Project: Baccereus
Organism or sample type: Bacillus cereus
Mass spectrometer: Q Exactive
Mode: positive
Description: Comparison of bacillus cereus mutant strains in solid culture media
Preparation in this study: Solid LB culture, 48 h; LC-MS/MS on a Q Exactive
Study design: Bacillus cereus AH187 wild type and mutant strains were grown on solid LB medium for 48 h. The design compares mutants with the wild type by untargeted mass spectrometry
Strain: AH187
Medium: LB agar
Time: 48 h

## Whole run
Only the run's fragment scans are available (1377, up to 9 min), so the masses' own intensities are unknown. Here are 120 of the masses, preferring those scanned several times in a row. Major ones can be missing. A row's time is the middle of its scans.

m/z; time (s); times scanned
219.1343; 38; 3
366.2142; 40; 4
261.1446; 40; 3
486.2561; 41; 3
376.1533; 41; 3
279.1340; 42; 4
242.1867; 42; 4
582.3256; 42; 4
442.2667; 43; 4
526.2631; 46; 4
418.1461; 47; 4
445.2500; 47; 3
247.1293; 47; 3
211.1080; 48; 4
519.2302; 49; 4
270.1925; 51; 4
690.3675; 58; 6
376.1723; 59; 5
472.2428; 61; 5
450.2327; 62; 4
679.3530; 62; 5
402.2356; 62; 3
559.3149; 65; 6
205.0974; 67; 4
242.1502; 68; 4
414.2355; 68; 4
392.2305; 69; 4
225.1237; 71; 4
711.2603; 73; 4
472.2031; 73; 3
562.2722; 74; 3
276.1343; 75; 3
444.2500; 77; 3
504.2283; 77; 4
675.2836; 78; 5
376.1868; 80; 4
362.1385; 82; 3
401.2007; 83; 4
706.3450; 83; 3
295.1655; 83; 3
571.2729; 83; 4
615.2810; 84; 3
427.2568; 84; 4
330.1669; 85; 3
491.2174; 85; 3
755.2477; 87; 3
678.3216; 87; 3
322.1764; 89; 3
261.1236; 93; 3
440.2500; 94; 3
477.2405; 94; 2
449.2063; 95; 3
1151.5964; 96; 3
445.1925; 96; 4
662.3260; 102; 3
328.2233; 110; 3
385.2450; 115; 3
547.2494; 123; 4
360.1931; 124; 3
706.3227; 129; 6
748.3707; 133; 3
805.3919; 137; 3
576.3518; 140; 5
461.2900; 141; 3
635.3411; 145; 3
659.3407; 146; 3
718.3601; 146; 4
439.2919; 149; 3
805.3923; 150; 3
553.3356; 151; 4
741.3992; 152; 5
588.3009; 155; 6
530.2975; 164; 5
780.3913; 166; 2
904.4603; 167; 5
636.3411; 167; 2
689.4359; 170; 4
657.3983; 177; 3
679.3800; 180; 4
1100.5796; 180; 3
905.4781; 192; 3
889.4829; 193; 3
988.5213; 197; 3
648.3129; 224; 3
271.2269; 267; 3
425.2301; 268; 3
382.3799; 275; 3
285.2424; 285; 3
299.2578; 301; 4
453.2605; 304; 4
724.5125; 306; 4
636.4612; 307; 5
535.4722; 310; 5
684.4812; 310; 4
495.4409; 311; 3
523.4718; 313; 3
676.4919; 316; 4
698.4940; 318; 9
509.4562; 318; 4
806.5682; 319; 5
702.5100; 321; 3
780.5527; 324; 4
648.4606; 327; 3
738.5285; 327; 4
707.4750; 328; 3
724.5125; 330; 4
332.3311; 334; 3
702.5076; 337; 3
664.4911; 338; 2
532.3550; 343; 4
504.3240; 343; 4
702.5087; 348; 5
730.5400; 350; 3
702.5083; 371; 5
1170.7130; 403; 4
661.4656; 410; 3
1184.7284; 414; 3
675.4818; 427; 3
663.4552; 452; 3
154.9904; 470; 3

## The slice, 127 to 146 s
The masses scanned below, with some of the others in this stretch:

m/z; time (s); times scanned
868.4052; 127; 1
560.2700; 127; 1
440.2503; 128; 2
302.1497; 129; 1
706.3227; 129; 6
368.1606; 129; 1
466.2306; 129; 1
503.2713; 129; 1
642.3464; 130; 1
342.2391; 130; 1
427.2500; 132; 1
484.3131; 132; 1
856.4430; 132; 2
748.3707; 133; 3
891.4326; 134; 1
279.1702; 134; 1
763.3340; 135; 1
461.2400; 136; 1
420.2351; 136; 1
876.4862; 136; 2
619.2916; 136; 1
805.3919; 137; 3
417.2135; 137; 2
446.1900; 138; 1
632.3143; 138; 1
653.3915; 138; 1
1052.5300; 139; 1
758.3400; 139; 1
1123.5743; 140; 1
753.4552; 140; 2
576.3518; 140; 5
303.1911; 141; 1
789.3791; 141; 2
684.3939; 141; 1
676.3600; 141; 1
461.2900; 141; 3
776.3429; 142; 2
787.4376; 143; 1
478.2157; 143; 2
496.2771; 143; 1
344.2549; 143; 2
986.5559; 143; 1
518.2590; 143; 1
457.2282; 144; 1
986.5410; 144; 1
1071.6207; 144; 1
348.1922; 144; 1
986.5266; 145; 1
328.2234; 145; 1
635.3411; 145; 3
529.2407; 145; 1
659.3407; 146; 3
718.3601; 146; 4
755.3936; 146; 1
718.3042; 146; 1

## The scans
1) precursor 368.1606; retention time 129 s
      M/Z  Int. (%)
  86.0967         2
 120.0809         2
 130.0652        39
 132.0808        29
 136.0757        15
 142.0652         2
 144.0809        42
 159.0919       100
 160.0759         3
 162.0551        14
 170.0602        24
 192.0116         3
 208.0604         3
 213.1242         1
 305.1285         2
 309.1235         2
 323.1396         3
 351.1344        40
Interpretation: [M+H]+ of C20H21N3O4; probably Tryptophyltyrosine, NC(Cc1c[nH]c2ccccc12)C(=O)NC(Cc1ccc(O)cc1)C(=O)O or a near isomer. Estimated probability 0.72. Likely class: Carboxylic acids and derivatives.
Assigned peaks:
- 130.0652 C9H8N+
- 132.0808 C9H10N+
- 136.0757 C8H10NO+
- 144.0809 C10H10N+
- 159.0919 C10H11N2+
- 162.0551 C9H8NO2+
- 170.0602 C11H8NO+ loss of C9H14N2O3
- 351.1344 C20H19N2O4+ loss of NH3

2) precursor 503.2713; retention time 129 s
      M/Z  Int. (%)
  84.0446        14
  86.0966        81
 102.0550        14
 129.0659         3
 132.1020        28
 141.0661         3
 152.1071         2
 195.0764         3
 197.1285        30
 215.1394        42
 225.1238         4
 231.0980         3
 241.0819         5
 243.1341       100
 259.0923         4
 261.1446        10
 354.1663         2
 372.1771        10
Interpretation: [M+H]+ of C22H38N4O9; a weak lead is CC(C)CC(N)C(=O)NC(CCC(=O)O)C(=O)NC(CCC(=O)O)C(=O)NC(CC(C)C)C(=O)O or something close to it. Estimated probability 0.52.
Assigned peaks:
- 84.0446 C4H6NO+
- 86.0966 C5H12N+
- 102.0550 C4H8NO2+
- 132.1020 C6H14NO2+
- 197.1285 C10H17N2O2+
- 215.1394 C10H19N2O3+
- 241.0819 C10H13N2O5+
- 243.1341 C11H19N2O4+
- 261.1446 C11H21N2O5+
- 372.1771 C16H26N3O7+ loss of C6H13NO2
Candidates for C22H38N4O9 [M+H]+, with the chance of each:
- CC(C)CC(N)C(=O)NC(CCC(=O)O)C(=O)NC(CCC(=O)O)C(=O)NC(CC(C)C)C(=O)O, p=34%
- not listed, p=66%

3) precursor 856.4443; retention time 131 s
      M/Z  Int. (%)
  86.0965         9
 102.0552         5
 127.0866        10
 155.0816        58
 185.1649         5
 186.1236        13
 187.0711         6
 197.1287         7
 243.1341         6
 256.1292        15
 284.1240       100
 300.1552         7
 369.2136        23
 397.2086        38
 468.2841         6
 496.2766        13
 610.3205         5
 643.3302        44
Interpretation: Ion C37H62N9O14+, likely [M+H]+ of C37H61N9O14; structure open. Estimated probability 0.81.
Assigned peaks:
- 86.0965 C5H12N+
- 102.0552 C4H8NO2+
- 127.0866 C6H11N2O+
- 155.0816 C7H11N2O2+
- 185.1649 C10H21N2O+
- 186.1236 C8H16N3O2+
- 187.0711 C7H11N2O4+
- 197.1287 C10H17N2O2+
- 243.1341 C11H19N2O4+
- 256.1292 C11H18N3O4+
- 284.1240 C12H18N3O5+
- 300.1552 C13H22N3O5+

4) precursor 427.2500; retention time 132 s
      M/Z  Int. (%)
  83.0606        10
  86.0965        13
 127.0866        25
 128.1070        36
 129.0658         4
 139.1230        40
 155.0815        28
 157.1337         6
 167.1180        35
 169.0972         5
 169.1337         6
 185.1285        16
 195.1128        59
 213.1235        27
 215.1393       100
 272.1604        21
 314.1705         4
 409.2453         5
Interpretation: By mass alone: 169.1337 C9H17N2O+, 167.1180 C9H15N2O+, 157.1337 C8H17N2O+, 155.0815 C7H11N2O2+, 139.1230 C8H15N2+, 128.1070 C7H14NO+, 127.0866 C6H11N2O+, 86.0965 C5H12N+, 83.0606 C4H7N2+. No formula scored well. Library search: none.

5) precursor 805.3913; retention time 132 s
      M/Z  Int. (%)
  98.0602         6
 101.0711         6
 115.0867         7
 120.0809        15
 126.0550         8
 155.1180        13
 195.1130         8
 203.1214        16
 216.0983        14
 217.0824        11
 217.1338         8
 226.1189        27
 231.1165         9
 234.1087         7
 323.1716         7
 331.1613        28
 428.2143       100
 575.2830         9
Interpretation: Ion C37H57N8O10S+, likely [M+H]+ of C37H56N8O10S; structure open. Estimated probability 0.88.
Assigned peaks:
- 98.0602 C5H8NO+
- 101.0711 C4H9N2O+
- 115.0867 C5H11N2O+
- 120.0809 C8H10N+
- 126.0550 C6H8NO2+
- 155.1180 C8H15N2O+
- 203.1214 C9H19N2OS+
- 216.0983 C8H14N3O4+
- 217.1338 C13H17N2O+
- 226.1189 C10H16N3O3+
- 234.1087 C8H16N3O5+

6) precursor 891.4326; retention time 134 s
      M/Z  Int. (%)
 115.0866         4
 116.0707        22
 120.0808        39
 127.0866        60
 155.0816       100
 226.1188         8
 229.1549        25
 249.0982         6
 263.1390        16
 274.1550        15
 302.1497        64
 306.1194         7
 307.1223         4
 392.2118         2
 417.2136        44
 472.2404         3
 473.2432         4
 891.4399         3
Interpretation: By mass alone: 155.0816 C7H11N2O2+, 127.0866 C6H11N2O+, 120.0808 C8H10N+, 116.0707 C5H10NO2+. No formula scored well. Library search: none.

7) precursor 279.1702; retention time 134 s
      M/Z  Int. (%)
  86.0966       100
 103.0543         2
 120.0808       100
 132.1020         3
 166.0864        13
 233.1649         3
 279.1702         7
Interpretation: [M+H]+ of C15H22N2O3; a weak lead is H-Leu-Phe-OH, CC(C)CC(N)C(=O)NC(Cc1ccccc1)C(=O)O or something close to it. Estimated probability 0.53.
Assigned peaks:
- 86.0966 C5H12N+ loss of C10H11NO3
- 120.0808 C8H10N+ loss of C7H13NO3
- 166.0864 C9H12NO2+ loss of C6H11NO
- 279.1702 C15H23N2O3+ precursor

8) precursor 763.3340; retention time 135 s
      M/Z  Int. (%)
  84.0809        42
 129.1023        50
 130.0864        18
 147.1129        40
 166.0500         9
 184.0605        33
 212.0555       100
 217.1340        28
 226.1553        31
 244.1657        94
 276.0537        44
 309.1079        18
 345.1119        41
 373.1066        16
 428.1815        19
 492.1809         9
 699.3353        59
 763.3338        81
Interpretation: Best ion formula, uncertain: C35H51N6O11S+. Estimated probability 0.67.
Assigned peaks:
- 84.0809 C5H10N+
- 129.1023 C6H13N2O+
- 130.0864 C6H12NO2+
- 147.1129 C6H15N2O2+
- 166.0500 C8H8NO3+
- 184.0605 C8H10NO4+
- 212.0555 C9H10NO5+
- 217.1340 C13H17N2O+
- 226.1553 C11H20N3O2+
- 244.1657 C11H22N3O3+
- 276.0537 C10H14NO6S+
- 309.1079 C14H17N2O6+
- 492.1809 C23H30N3O7S+
- 699.3353 C34H47N6O10+ loss of CH4OS
- 763.3338 C35H51N6O11S+ precursor

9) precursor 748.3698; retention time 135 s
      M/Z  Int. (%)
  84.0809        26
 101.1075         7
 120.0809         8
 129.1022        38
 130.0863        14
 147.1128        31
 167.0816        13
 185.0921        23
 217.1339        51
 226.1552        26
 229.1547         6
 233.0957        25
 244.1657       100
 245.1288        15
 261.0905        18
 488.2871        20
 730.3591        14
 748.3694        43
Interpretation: [M+H]+ of C35H53N7O9S; probably CSCCC(NC(=O)C(N)CCC(=O)O)C(=O)N1CCCC1C(=O)NC(Cc1ccccc1)C(=O)N1CCCC1C(=O)NC(CCCCN)C(=O)O or a near isomer. Estimated probability 0.78. Likely class: Polypeptides.
Assigned peaks:
- 84.0809 C5H10N+
- 101.1075 C5H13N2+
- 120.0809 C8H10N+
- 129.1022 C6H13N2O+
- 130.0863 C6H12NO2+
- 147.1128 C6H15N2O2+
- 167.0816 C8H11N2O2+
- 185.0921 C8H13N2O3+
- 217.1339 C13H17N2O+
- 226.1552 C11H20N3O2+
- 229.1547 C11H21N2O3+
- 244.1657 C11H22N3O3+
- 245.1288 C14H17N2O2+
- 730.3591 C35H52N7O8S+ loss of H2O
- 748.3694 C35H54N7O9S+ precursor

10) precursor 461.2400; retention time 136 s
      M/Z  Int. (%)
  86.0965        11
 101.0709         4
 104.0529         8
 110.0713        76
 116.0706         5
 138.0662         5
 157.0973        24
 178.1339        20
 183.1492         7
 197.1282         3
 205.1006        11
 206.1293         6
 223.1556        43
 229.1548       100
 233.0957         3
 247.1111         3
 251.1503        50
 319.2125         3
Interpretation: By mass alone: 157.0973 C7H13N2O2+, 138.0662 C6H8N3O+, 116.0706 C5H10NO2+, 110.0713 C5H8N3+, 86.0965 C5H12N+. Candidate ion formulas, none certain: C23H33N4O6+, score 0.34. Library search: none.

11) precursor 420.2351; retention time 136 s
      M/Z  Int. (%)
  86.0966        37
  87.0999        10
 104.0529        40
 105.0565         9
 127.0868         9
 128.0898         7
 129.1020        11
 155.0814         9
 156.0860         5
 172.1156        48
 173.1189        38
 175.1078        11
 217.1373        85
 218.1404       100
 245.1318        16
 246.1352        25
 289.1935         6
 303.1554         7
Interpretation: By mass alone: 155.0814 C7H11N2O2+, 127.0868 C6H11N2O+, 86.0966 C5H12N+. No formula scored well. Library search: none.

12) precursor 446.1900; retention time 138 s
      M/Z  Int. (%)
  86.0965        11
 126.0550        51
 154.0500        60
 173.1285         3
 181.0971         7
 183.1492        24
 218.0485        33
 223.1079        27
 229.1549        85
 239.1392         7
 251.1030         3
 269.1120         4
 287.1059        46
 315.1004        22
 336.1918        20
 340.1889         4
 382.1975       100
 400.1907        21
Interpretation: By mass alone: 154.0500 C7H8NO3+, 126.0550 C6H8NO2+, 86.0965 C5H12N+. Candidate ion formulas, none certain: C20H29N3NaO7+, score 0.17. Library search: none.

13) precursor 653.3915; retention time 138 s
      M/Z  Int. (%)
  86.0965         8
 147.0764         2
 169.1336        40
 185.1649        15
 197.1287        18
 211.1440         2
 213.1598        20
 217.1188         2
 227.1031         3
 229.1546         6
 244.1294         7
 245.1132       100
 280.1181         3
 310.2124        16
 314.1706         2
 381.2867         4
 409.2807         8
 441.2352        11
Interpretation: [M+H]+ of C31H52N6O9; a weak lead is CC(C)CC(NC(=O)C(N)C(C)C)C(=O)N1CCCC1C(=O)NC(C(=O)N1CCCC1C(=O)NC(CCC(=O)O)C(=O)O)C(C)C or something close to it. Estimated probability 0.55.
Assigned peaks:
- 86.0965 C5H12N+
- 169.1336 C9H17N2O+
- 185.1649 C10H21N2O+
- 197.1287 C10H17N2O2+
- 213.1598 C11H21N2O2+
- 229.1546 C11H21N2O3+
- 244.1294 C10H18N3O4+
- 245.1132 C10H17N2O5+
- 310.2124 C16H28N3O3+
- 381.2867 C20H37N4O3+
- 441.2352 C20H33N4O7+

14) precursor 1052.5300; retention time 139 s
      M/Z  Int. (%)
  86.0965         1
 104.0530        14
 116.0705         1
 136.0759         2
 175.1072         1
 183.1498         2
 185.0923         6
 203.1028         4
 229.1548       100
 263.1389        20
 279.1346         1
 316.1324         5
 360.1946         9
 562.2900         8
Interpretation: [M+H]+ of C52H69N13O11; probably CCC(C)C(NC(=O)C1CCCN1C(=O)C(Cc1cnc[nH]1)NC(=O)C(CCCCNC(=O)C(CCCN=C(N)N)NC(=O)OCc1ccccc1)NC(=O)C(Cc1ccc(O)cc1)NC(=O)c1cccnc1)C(=O)O or a near isomer. Estimated probability 0.77.
Assigned peaks:
- 185.0923 C8H13N2O3+
- 229.1548 C11H21N2O3+
- 263.1389 C14H19N2O3+

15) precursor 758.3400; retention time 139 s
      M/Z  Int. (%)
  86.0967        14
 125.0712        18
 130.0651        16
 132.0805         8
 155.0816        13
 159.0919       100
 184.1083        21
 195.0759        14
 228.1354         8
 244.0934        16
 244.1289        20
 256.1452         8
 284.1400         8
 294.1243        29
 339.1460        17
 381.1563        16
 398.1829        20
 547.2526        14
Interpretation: By mass alone: 159.0919 C10H11N2+, 155.0816 C7H11N2O2+, 132.0805 C9H10N+, 130.0651 C9H8N+, 125.0712 C6H9N2O+, 86.0967 C5H12N+. No formula scored well. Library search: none.

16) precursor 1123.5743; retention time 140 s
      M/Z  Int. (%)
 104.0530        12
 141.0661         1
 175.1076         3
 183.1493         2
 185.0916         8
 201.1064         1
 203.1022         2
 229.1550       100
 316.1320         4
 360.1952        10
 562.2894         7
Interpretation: Best ion formula, uncertain: C48H87N10O16S2+. Estimated probability 0.72.
Assigned peaks:
- 104.0530 C4H10NS+
- 185.0916 C8H13N2O3+
- 229.1550 C11H21N2O3+

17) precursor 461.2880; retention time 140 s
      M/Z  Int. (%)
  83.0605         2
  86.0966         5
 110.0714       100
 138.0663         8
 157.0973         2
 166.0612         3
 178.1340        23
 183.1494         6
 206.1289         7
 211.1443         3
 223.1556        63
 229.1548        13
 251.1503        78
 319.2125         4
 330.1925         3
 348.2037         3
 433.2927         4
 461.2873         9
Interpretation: By mass alone: 138.0663 C6H8N3O+, 110.0714 C5H8N3+, 86.0966 C5H12N+. Candidate ion formulas, none certain: C23H37N6O4+, score 0.14. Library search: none.

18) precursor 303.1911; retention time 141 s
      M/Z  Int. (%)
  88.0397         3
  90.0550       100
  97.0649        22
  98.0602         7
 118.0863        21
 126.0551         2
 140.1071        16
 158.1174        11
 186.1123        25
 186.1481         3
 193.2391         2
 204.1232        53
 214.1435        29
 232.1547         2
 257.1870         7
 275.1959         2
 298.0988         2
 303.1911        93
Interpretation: Ion C14H27N2O5+, likely [M+H]+ of C14H26N2O5; structure open. Estimated probability 0.86.
Assigned peaks:
- 90.0550 C3H8NO2+
- 97.0649 C6H9O+
- 98.0602 C5H8NO+
- 118.0863 C5H12NO2+ loss of C9H15NO3
- 140.1071 C8H14NO+ loss of C6H13NO4
- 158.1174 C8H16NO2+ loss of C6H11NO3
- 186.1123 C9H16NO3+ loss of C5H11NO2
- 204.1232 C9H18NO4+ loss of C5H9NO
- 214.1435 C11H20NO3+ loss of C3H7NO2
- 257.1870 C13H25N2O3+ loss of CH2O2
- 303.1911 C14H27N2O5+ precursor

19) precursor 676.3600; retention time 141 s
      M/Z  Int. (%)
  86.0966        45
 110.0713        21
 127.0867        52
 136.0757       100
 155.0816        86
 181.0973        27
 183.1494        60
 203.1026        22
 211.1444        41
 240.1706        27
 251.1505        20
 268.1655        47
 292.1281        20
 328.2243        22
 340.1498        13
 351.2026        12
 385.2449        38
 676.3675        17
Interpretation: By mass alone: 155.0816 C7H11N2O2+, 136.0757 C8H10NO+, 127.0867 C6H11N2O+, 110.0713 C5H8N3+, 86.0966 C5H12N+. No formula scored well. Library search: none.

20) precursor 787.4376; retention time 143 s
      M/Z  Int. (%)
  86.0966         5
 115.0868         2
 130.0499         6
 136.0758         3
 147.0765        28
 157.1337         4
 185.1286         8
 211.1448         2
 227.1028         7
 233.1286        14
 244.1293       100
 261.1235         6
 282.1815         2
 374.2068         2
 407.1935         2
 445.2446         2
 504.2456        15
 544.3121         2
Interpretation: Ion C38H59N8O10+, likely [M+H]+ of C38H58N8O10; structure open. Estimated probability 0.73.
Assigned peaks:
- 86.0966 C5H12N+
- 130.0499 C5H8NO3+
- 147.0765 C5H11N2O3+
- 157.1337 C8H17N2O+
- 185.1286 C9H17N2O2+
- 227.1028 C10H15N2O4+
- 233.1286 C13H17N2O2+
- 244.1293 C10H18N3O4+
- 261.1235 C14H17N2O3+
- 504.2456 C24H34N5O7+

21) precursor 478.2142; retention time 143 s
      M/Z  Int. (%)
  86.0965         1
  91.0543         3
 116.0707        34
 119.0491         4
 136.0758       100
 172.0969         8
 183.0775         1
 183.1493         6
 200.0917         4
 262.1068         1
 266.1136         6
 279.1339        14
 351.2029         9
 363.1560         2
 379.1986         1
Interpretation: By mass alone: 172.0969 C8H14NO3+, 136.0758 C8H10NO+, 116.0707 C5H10NO2+. No formula scored well. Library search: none.

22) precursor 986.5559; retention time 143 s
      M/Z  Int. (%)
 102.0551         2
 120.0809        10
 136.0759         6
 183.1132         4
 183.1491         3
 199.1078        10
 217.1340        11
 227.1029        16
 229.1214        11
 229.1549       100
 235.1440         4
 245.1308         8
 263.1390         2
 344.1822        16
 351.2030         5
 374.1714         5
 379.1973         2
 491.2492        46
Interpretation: By mass alone: 136.0759 C8H10NO+, 120.0809 C8H10N+. No formula scored well. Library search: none.

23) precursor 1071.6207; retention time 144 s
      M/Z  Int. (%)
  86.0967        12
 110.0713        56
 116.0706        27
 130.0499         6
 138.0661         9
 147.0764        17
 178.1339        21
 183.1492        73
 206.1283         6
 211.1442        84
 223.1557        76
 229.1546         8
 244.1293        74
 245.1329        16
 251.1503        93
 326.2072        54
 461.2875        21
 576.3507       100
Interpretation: By mass alone: 147.0764 C5H11N2O3+, 138.0661 C6H8N3O+, 130.0499 C5H8NO3+, 116.0706 C5H10NO2+, 110.0713 C5H8N3+, 86.0967 C5H12N+. No formula scored well. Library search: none.

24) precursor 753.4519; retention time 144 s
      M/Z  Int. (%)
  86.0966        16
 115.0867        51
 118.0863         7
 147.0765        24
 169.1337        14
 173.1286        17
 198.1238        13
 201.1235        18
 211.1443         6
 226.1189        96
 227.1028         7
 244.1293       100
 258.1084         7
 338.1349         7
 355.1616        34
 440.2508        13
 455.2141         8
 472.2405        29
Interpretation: Ion C35H61N8O10+, likely [M+H]+ of C35H60N8O10; structure open. A better scan would help confirm this. Estimated probability 0.89.
Assigned peaks:
- 86.0966 C5H12N+
- 115.0867 C5H11N2O+
- 118.0863 C5H12NO2+
- 147.0765 C5H11N2O3+
- 169.1337 C9H17N2O+
- 173.1286 C8H17N2O2+
- 198.1238 C9H16N3O2+
- 201.1235 C9H17N2O3+
- 211.1443 C11H19N2O2+
- 226.1189 C10H16N3O3+
- 227.1028 C10H15N2O4+
- 244.1293 C10H18N3O4+
- 258.1084 C10H16N3O5+
- 455.2141 C20H31N4O8+
- 472.2405 C20H34N5O8+

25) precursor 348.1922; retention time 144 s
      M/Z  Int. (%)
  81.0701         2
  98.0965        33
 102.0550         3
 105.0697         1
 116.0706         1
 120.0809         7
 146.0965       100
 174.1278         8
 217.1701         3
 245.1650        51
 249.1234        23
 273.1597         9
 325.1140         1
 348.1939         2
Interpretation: Ion C18H26N3O4+, likely [M+H]+ of C18H25N3O4; structure open. Estimated probability 0.75.
Assigned peaks:
- 98.0965 C6H12N+
- 120.0809 C8H10N+
- 146.0965 C10H12N+
- 174.1278 C12H16N+ loss of C6H10N2O4
- 245.1650 C15H21N2O+ loss of C3H5NO3
- 249.1234 C13H17N2O3+ loss of C5H9NO
- 273.1597 C16H21N2O2+ loss of C2H5NO2
- 348.1939 C18H26N3O4+ precursor

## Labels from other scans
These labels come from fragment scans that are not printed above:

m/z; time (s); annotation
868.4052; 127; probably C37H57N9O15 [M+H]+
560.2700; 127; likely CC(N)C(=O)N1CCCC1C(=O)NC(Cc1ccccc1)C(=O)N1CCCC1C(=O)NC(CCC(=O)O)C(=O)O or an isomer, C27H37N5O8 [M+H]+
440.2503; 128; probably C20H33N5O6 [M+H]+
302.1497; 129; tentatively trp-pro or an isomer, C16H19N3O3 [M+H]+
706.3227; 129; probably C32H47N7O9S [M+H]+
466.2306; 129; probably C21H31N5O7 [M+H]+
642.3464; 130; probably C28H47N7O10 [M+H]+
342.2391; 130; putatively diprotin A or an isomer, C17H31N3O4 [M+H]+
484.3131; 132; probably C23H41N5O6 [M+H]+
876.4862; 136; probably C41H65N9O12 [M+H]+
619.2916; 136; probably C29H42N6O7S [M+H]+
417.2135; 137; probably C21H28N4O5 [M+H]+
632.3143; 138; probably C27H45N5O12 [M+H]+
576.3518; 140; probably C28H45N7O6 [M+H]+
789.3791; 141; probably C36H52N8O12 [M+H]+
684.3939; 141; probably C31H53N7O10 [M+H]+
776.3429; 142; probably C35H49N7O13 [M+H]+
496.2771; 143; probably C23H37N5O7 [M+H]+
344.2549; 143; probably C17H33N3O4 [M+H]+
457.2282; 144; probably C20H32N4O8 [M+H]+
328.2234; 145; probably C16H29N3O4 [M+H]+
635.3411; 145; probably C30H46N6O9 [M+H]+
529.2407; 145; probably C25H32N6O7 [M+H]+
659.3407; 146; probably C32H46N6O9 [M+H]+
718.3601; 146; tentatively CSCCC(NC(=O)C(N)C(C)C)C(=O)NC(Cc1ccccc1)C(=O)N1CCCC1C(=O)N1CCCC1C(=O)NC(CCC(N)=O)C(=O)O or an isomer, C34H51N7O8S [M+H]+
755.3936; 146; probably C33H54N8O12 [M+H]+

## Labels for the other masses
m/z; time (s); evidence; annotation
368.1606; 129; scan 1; likely Tryptophyltyrosine or an isomer, C20H21N3O4 [M+H]+
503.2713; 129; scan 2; tentatively CC(C)CC(N)C(=O)NC(CCC(=O)O)C(=O)NC(CCC(=O)O)C(=O)NC(CC(C)C)C(=O)O or an isomer, C22H38N4O9 [M+H]+
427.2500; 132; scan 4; unknown
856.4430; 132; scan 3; probably C37H61N9O14 [M+H]+
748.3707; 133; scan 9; likely CSCCC(NC(=O)C(N)CCC(=O)O)C(=O)N1CCCC1C(=O)NC(Cc1ccccc1)C(=O)N1CCCC1C(=O)NC(CCCCN)C(=O)O or an isomer, C35H53N7O9S [M+H]+
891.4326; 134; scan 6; unknown
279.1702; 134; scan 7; tentatively H-Leu-Phe-OH or an isomer, C15H22N2O3 [M+H]+
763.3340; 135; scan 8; tentatively C35H51N6O11S+
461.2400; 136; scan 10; unknown
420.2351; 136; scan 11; unknown
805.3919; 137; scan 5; probably C37H56N8O10S [M+H]+
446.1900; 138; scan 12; unknown
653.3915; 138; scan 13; tentatively CC(C)CC(NC(=O)C(N)C(C)C)C(=O)N1CCCC1C(=O)NC(C(=O)N1CCCC1C(=O)NC(CCC(=O)O)C(=O)O)C(C)C or an isomer, C31H52N6O9 [M+H]+
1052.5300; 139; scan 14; likely CCC(C)C(NC(=O)C1CCCN1C(=O)C(Cc1cnc[nH]1)NC(=O)C(CCCCNC(=O)C(CCCN=C(N)N)NC(=O)OCc1ccccc1)NC(=O)C(Cc1ccc(O)cc1)NC(=O)c1cccnc1)C(=O)O or an isomer, C52H69N13O11 [M+H]+
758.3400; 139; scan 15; unknown
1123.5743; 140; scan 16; tentatively C48H87N10O16S2+
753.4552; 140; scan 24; probably C35H60N8O10 [M+H]+
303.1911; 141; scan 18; probably C14H26N2O5 [M+H]+
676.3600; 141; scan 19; unknown
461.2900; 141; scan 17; unknown
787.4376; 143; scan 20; probably C38H58N8O10 [M+H]+
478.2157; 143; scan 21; unknown
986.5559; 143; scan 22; unknown
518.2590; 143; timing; probably [M+Na]+ of the molecule that gives 496.2771 (C23H37N5O7)
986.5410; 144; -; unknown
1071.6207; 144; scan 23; unknown
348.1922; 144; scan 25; probably C18H25N3O4 [M+H]+
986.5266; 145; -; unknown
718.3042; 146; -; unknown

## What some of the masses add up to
- At 143 s, 2 masses probably come from one molecule, C23H37N5O7: 496.2771 [M+H]+ and 518.2590 [M+Na]+.